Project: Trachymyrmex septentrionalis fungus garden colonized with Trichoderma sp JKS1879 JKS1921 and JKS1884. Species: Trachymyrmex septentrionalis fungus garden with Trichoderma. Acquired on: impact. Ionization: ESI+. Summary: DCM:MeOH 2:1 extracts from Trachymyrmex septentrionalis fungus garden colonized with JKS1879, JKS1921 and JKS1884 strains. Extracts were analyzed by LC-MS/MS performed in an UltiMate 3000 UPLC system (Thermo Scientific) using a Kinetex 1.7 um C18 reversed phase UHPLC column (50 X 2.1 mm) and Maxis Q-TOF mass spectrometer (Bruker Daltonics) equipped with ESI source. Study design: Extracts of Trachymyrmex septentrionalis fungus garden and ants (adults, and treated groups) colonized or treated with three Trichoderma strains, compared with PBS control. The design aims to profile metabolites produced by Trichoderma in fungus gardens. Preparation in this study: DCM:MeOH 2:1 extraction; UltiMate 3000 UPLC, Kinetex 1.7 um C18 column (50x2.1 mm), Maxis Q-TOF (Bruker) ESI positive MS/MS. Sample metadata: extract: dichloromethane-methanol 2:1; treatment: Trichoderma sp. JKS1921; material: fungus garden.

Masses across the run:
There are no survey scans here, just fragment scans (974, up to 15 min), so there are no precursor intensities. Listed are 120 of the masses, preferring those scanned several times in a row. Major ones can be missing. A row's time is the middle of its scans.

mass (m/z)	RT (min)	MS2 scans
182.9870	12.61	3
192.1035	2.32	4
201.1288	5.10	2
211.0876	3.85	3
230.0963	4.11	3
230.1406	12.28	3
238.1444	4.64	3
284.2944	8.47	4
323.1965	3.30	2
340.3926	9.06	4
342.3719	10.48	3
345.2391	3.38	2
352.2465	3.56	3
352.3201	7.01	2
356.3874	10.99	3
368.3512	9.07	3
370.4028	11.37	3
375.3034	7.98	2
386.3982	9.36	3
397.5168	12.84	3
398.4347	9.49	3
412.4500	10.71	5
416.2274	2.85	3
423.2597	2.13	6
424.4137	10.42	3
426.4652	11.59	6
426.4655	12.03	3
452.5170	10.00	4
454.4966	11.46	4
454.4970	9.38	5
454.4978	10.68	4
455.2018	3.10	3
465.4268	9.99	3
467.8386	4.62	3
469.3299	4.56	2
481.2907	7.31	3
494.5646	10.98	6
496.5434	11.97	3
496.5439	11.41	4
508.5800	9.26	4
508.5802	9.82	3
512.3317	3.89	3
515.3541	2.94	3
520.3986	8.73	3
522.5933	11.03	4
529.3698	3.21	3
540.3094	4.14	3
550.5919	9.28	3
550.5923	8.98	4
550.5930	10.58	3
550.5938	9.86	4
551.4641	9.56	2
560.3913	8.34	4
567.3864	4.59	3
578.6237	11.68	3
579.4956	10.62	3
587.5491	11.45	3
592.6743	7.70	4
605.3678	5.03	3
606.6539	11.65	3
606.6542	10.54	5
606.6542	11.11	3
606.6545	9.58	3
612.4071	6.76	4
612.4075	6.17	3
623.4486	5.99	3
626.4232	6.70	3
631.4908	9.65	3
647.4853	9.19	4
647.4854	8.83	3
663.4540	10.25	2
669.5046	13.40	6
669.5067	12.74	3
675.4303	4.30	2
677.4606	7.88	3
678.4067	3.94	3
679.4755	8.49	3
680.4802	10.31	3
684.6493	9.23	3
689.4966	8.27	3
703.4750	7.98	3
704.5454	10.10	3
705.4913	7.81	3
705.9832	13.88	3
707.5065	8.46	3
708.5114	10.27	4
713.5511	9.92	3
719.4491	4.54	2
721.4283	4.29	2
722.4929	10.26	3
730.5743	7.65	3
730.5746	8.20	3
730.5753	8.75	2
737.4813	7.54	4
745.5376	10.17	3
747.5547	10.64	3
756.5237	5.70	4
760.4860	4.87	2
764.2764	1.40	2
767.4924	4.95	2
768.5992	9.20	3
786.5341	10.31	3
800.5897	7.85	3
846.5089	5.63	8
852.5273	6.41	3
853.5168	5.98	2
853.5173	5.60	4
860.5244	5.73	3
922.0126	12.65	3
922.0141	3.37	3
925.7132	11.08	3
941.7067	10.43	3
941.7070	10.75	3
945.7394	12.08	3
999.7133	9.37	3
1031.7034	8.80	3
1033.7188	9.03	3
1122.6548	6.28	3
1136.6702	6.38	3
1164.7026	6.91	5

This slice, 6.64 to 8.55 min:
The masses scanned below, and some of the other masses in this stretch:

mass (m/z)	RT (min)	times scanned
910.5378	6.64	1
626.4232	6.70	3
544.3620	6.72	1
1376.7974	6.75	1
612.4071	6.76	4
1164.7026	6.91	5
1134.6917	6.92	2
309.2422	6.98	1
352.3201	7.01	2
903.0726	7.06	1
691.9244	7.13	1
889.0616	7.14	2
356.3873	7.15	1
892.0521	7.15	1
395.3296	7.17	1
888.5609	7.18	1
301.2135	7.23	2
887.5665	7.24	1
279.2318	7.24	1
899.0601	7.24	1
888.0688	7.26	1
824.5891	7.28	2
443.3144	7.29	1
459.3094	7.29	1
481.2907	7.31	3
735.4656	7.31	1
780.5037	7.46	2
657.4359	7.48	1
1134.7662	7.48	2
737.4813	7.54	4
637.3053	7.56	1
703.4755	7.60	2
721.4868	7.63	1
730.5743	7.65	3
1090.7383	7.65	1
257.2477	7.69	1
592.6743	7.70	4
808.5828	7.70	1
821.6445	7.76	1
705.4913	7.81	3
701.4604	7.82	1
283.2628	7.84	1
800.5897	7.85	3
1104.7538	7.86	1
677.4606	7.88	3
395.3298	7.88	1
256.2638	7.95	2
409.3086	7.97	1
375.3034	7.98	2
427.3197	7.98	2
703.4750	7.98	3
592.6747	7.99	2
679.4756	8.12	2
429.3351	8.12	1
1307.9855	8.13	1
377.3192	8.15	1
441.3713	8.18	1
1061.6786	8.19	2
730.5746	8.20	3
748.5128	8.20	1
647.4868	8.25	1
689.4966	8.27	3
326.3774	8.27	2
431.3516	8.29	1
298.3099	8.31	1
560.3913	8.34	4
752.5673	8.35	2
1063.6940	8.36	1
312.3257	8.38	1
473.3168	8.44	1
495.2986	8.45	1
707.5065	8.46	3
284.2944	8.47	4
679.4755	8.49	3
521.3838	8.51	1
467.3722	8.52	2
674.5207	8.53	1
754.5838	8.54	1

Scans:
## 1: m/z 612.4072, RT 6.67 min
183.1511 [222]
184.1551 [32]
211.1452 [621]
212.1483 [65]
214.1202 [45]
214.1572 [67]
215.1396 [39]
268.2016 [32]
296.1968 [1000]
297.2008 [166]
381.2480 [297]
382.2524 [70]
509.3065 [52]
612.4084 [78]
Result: Fragments: 381.2480 C14H33N6O6+, 211.1452 C11H19N2O2+. The ion is C29H54N7O7+. Confidence 0.90.

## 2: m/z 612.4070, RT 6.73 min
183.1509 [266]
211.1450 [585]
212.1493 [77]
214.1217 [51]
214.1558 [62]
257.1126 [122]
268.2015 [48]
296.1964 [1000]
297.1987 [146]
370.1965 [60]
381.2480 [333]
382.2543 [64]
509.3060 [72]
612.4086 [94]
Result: Peaks explained: 381.2480 C14H33N6O6+, 211.1450 C11H19N2O2+, 183.1509 C10H19N2O+. The ion is C29H54N7O7+. Confidence 0.90.

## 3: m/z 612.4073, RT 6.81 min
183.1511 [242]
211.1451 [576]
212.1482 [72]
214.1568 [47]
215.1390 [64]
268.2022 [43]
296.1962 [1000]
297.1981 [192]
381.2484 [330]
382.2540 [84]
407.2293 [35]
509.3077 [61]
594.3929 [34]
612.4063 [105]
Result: Assigned ions: 509.3077 C24H41N6O6+, 381.2484 C14H33N6O6+, 211.1451 C11H19N2O2+, 183.1511 C10H19N2O+. The ion is C29H54N7O7+. Confidence 0.90.

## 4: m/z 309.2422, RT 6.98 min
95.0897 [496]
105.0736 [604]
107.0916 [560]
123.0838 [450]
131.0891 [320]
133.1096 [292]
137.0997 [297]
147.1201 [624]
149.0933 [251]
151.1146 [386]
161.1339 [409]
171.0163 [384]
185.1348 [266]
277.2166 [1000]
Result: Mass differences fit CH4O to 277.2166. Peaks explained: 277.2166 C18H29O2+, 161.1339 C12H17+. The ion is C19H33O3+. Much of the strong signal is not assigned to this ion.

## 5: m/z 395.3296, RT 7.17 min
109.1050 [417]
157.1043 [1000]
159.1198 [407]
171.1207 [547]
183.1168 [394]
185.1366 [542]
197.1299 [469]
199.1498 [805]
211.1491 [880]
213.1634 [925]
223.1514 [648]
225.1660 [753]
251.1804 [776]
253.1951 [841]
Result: Assigned ions: 213.1634 C16H21+, 211.1491 C16H19+. The ion is C28H43O+.

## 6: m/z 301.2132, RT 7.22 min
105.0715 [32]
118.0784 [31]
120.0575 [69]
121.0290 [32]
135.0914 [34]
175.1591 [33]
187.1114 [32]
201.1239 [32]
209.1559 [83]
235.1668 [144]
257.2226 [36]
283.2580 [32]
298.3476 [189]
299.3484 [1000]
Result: The ion is C18H30NaO2+. Another ion of the same compound would help confirm this. Much of the strong signal is not assigned to this ion.

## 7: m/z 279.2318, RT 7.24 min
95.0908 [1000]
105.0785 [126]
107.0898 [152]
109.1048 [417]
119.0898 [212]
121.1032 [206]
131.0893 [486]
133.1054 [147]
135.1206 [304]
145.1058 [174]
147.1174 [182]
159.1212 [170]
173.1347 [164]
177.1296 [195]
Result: The ion is C18H31O2+. A better scan would help confirm this. Much of the strong signal is not assigned to this ion.

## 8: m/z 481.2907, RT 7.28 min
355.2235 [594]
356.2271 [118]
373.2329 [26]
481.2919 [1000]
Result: Likely formula C28H42O5 ([M+Na]+, ion C28H42NaO5+). Confidence 0.79.

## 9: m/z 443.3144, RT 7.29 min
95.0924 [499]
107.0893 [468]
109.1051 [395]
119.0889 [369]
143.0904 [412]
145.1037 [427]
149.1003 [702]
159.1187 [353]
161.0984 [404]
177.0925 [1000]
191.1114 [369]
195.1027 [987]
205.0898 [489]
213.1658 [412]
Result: Peaks explained: 213.1658 C16H21+, 195.1027 C11H15O3+, 177.0925 C11H13O2+, 159.1187 C12H15+. Tentative composition C28H43O4+. Much of the strong signal is not assigned to this ion.

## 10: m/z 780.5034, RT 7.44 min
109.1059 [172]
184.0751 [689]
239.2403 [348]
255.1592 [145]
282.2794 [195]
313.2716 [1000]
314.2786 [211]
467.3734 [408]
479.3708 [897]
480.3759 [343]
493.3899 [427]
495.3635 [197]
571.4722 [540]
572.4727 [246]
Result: No confident match or formula.

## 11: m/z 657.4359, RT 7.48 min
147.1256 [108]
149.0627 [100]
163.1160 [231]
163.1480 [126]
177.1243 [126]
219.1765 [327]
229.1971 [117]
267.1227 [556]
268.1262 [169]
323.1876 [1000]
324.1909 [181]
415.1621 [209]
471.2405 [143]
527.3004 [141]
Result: Fragments: 323.1876 C18H27O5+, 267.1227 C14H19O5+, 219.1765 C15H23O+. Tentative composition C39H61O8+. Confidence 0.58.
Possible structures for C39H60O8 [M+H]+ (probability):
- CC(C)(C)c1cc(CCC(=O)OCC(CO)(CO)COC(=O)CCc2cc(C(C)(C)C)c(O)c(C(C)(C)C)c2)cc(C(C)(C)C)c1O (0.38)
- CC(C)(C)c1cc(CCC(=O)OCC(C)(COC(=O)CCc2cc(C(C)(C)C)c(O)c(C(C)(C)C)c2)C(O)O)cc(C(C)(C)C)c1O (0.06)
- other (0.56)

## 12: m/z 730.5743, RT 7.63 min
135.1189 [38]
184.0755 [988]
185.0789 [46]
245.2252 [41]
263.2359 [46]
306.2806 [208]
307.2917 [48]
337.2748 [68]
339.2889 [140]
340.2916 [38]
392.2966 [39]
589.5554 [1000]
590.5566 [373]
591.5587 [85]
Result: Fragment formulas: 589.5554 C39H73O3+, 339.2889 C21H39O3+, 337.2748 C21H37O3+, 306.2806 C20H36NO+. The ion is C41H81NO7P+. Confidence 0.99. Likely class: Glycerophospholipids.

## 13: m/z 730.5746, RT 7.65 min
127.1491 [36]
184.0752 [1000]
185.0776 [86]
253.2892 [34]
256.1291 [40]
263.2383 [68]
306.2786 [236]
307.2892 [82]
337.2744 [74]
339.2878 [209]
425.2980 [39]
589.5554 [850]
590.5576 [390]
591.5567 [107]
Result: Assigned product ions: 589.5554 C39H73O3+, 337.2744 C21H37O3+, 306.2786 C20H36NO+, 263.2383 C18H31O+, 184.0752 C5H15NO4P+. The ion is C41H81NO7P+. Confidence 0.99.

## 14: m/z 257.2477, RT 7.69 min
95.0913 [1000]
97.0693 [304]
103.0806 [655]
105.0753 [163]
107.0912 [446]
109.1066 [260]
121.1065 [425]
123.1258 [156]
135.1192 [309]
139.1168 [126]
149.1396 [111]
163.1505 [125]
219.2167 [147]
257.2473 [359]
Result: Tentative composition C16H33O2+. Much of the strong signal is not assigned to this ion.

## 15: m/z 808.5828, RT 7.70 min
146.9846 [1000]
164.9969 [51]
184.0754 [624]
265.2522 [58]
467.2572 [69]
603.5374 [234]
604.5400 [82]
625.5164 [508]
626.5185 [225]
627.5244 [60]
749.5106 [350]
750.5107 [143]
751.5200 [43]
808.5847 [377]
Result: Mass differences fit C3H9N to 749.5106. The ion is C44H84NNaO8P+. A better scan would help confirm this. Confidence 0.90.

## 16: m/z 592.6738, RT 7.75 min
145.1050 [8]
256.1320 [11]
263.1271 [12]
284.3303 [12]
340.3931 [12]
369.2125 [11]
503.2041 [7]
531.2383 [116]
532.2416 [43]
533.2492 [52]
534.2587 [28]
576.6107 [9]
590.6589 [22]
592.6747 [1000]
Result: Likely formula C41H85N ([M+H]+, ion C41H86N+).

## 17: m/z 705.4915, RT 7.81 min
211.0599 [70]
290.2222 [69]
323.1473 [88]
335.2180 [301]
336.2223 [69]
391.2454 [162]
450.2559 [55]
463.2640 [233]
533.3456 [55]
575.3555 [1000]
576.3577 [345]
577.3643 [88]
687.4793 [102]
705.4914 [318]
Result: Peaks explained: 687.4793 C36H58F3N10+, 577.3643 C29H44F3N8O+, 575.3555 C28H42F3N10+. Ion C36H60F3N10O+; neutral C36H59F3N10O, RDBE 11; structure open.

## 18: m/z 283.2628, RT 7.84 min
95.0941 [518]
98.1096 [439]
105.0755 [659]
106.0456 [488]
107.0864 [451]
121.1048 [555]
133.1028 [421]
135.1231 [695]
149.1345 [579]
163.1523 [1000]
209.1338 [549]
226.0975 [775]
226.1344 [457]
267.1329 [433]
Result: Peaks explained: 149.1345 C11H17+, 107.0864 C8H11+. Likely formula C18H34O2 ([M+H]+, ion C18H35O2+). Much of the strong signal is not assigned to this ion.

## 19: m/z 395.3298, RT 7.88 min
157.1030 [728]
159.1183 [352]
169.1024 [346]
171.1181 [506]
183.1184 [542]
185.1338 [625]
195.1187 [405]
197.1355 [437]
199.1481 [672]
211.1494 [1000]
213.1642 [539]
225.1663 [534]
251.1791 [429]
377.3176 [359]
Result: Fragments: 211.1494 C16H19+, 157.1030 C12H13+. The ion is C28H43O+. Confidence 1.00. Likely class: Steroids and steroid derivatives.

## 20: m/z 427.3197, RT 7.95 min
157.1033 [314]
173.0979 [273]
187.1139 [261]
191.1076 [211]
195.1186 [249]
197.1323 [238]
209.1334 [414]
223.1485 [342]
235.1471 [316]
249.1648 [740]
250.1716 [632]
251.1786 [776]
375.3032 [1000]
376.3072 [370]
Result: Assigned product ions: 223.1485 C17H19+, 209.1334 C16H17+, 173.0979 C12H13O+, 157.1033 C12H13+. Tentative composition C28H43O3+. Confidence 0.80.

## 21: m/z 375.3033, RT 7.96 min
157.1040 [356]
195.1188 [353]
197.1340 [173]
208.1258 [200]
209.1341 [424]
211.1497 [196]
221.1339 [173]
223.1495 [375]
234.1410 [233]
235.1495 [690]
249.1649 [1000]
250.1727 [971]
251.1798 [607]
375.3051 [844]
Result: Tentative composition C28H39+. Another ion of the same compound would help confirm this. Confidence 0.63.

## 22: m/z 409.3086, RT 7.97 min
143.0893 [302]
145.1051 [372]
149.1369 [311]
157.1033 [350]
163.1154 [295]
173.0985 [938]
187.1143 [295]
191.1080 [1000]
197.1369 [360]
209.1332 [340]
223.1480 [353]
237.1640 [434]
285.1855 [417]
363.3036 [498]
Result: Mass differences fit CH2O2 to 363.3036. Fragments: 285.1855 C19H25O2+, 237.1640 C18H21+, 223.1480 C17H19+, 209.1332 C16H17+, 191.1080 C12H15O2+, 157.1033 C12H13+. The ion is C28H41O2+.

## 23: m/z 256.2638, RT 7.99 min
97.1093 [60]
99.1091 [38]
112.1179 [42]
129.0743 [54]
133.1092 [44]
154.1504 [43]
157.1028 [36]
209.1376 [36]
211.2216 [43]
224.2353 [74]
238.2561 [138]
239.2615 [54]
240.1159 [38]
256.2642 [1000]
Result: Mass differences fit H2O to 238.2561. Tentative composition C16H34NO+.

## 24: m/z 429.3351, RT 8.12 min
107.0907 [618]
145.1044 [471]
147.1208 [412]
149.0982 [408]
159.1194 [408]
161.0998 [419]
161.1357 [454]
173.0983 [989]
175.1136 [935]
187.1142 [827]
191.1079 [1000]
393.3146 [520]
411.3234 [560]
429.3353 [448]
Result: Mass differences fit 2 H2O to 393.3146. Low-mass fragments fit 149.0982 C10H13O+.

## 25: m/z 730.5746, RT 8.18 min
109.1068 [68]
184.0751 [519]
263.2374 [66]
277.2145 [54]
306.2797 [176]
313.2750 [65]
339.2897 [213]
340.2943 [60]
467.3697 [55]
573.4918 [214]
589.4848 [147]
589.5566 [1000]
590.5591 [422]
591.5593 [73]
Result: Fragments: 589.5566 C39H73O3+, 339.2897 C21H39O3+, 313.2750 C19H37O3+, 306.2797 C20H36NO+, 263.2374 C18H31O+, 184.0751 C5H15NO4P+. The ion is C41H81NO7P+. Confidence 1.00. Likely class: Glycerophospholipids.

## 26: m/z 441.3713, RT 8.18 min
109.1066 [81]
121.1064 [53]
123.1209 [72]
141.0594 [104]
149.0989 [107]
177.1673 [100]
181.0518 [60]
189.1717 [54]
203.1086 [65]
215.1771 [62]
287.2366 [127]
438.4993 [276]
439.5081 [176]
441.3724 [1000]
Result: Fragment formulas: 287.2366 C20H31O+, 203.1086 C13H15O2+. Tentative composition C30H49O2+.

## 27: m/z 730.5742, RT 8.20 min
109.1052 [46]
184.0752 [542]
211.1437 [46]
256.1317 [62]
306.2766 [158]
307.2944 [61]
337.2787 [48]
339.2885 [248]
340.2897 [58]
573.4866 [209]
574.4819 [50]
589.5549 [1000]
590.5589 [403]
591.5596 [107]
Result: Assigned ions: 339.2885 C21H39O3+, 256.1317 C9H23NO5P+, 184.0752 C5H15NO4P+. The ion is C41H81NO7P+. Confidence 1.00.

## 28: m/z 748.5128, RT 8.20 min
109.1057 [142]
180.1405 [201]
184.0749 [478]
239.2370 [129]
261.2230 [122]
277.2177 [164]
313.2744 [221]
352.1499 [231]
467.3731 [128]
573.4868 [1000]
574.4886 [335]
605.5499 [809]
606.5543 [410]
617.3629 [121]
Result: Assigned product ions: 313.2744 C19H37O3+, 184.0749 C5H15NO4P+. Tentative composition C39H75NO10P+. Confidence 0.55.

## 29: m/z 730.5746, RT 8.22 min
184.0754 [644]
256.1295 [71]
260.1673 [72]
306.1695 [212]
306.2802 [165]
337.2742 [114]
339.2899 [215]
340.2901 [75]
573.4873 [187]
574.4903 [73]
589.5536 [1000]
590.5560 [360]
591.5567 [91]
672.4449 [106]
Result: Peaks explained: 339.2899 C21H39O3+, 337.2742 C21H37O3+, 306.2802 C20H36NO+. The ion is C41H81NO7P+. Confidence 1.00. Likely class: Glycerophospholipids.

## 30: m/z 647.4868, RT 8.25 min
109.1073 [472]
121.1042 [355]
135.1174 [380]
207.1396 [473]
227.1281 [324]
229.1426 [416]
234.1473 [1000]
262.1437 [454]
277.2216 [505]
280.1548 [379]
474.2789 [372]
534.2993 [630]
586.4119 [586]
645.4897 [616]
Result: Low-mass fragments fit 135.1174 C10H15+.

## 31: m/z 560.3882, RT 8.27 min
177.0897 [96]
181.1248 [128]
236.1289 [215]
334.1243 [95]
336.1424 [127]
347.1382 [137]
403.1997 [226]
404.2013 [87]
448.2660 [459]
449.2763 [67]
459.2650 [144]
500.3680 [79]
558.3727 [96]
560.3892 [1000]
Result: Mass differences fit C2H4O2 to 500.3680.

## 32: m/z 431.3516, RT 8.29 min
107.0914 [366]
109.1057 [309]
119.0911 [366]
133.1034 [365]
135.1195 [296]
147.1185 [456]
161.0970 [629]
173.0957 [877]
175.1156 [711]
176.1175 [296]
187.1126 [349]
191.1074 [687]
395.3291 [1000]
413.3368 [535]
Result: Low-mass fragments fit 147.1185 C11H15+.

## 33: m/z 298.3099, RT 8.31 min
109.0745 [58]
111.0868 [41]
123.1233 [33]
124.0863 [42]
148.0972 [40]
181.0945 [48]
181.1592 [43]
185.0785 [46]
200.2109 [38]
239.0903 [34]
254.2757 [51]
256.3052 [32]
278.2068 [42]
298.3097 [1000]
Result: Tentative composition C19H40NO+.

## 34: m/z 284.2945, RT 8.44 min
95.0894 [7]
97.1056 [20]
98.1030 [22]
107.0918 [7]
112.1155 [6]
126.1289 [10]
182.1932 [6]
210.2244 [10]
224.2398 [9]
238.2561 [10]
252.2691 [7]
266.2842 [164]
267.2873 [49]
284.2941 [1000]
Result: Assigned ions: 266.2842 C18H36N+, 252.2691 C17H34N+, 238.2561 C16H32N+, 224.2398 C15H30N+, 210.2244 C14H28N+, 126.1289 C8H16N+. Likely formula C18H37NO ([M+H]+, ion C18H38NO+). Confidence 0.98.
Possible structures for C18H37NO [M+H]+ (probability):
- N-octadecylidenehydroxylamine, CCCCCCCCCCCCCCCCCC=NO (0.32)
- N-octadecan-2-ylidenehydroxylamine, CCCCCCCCCCCCCCCCC(C)=NO (0.13)
- other (0.55)

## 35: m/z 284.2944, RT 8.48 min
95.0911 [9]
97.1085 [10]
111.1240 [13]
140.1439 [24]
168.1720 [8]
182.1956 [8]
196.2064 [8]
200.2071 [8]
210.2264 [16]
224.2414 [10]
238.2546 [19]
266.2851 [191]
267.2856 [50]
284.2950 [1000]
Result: Peaks explained: 266.2851 C18H36N+, 238.2546 C16H32N+, 196.2064 C13H26N+, 140.1439 C9H18N+. Likely formula C18H37NO ([M+H]+, ion C18H38NO+). Confidence 0.94.
Possible structures for C18H37NO [M+H]+ (probability):
- N-octadecylidenehydroxylamine, CCCCCCCCCCCCCCCCCC=NO (0.32)
- N-octadecan-2-ylidenehydroxylamine, CCCCCCCCCCCCCCCCC(C)=NO (0.13)
- other (0.55)

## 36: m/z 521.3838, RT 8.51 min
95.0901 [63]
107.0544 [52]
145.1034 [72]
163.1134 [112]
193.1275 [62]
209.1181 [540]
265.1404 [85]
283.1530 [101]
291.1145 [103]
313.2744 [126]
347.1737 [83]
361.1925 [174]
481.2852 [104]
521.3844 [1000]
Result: Low-mass fragments fit 163.1134 C11H15O+.

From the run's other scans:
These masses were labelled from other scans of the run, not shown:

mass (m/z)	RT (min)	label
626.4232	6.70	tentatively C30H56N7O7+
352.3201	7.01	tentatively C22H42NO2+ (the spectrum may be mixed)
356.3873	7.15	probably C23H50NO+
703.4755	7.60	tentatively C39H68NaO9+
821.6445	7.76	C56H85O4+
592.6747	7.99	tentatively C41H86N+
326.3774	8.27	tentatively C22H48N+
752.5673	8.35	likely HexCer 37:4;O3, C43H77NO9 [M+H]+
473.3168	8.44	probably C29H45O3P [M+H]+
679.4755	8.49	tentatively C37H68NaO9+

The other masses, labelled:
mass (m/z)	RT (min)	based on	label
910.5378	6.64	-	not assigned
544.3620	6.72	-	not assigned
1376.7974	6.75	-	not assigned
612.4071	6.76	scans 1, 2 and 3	C29H54N7O7+
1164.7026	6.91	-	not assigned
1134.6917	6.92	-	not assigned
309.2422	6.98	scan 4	probably C19H33O3+ (the spectrum may be mixed)
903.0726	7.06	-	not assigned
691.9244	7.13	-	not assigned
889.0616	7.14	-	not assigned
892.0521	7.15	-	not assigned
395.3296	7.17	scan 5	probably C28H43O+
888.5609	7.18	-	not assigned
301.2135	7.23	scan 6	probably C18H30NaO2+ (the spectrum may be mixed)
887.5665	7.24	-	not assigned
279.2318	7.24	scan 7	probably C18H31O2+ (the spectrum may be mixed)
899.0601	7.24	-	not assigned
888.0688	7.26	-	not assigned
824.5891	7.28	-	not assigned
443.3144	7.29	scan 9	tentatively C28H43O4+ (the spectrum may be mixed)
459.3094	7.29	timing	probably [M+H]+ of the molecule that gives 481.2907 (C28H42O5)
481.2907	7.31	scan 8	probably C28H42O5 [M+Na]+
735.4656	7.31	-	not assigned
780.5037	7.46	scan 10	not assigned
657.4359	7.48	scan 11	tentatively C39H61O8+
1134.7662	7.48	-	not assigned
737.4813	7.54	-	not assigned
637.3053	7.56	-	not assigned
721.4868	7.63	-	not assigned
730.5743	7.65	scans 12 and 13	C41H81NO7P+
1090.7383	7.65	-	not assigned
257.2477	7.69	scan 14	tentatively C16H33O2+ (the spectrum may be mixed)
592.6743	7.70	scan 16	probably C41H85N [M+H]+
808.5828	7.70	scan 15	probably C44H84NNaO8P+
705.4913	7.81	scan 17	C36H60F3N10O+
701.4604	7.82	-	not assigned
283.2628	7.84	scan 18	probably C18H34O2 [M+H]+ (the spectrum may be mixed)
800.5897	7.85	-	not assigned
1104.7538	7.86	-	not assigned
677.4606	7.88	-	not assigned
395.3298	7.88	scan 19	C28H43O+
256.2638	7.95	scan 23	tentatively C16H34NO+
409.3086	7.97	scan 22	probably C28H41O2+
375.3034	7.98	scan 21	tentatively C28H39+
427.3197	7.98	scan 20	tentatively C28H43O3+
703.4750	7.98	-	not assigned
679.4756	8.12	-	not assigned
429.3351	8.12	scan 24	not assigned
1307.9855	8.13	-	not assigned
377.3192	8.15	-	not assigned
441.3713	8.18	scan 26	tentatively C30H49O2+
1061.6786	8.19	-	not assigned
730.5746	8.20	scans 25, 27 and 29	C41H81NO7P+
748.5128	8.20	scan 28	tentatively C39H75NO10P+
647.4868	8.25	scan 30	not assigned
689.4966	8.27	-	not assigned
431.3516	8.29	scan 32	not assigned
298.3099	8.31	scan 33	tentatively C19H40NO+
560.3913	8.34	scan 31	not assigned
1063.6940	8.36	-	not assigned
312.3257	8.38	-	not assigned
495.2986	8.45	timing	probably [M+Na]+ of the molecule that gives 473.3168 (C29H45O3P)
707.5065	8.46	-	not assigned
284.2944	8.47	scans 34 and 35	probably C18H37NO [M+H]+
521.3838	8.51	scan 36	not assigned
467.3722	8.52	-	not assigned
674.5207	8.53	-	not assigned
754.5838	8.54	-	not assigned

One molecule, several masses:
- At 7.31 min, 2 masses probably come from one molecule, C28H42O5: 481.2907 [M+Na]+ and 459.3094 [M+H]+.
- At 8.44 min, 2 masses probably come from one molecule, C29H45O3P: 473.3168 [M+H]+ and 495.2986 [M+Na]+.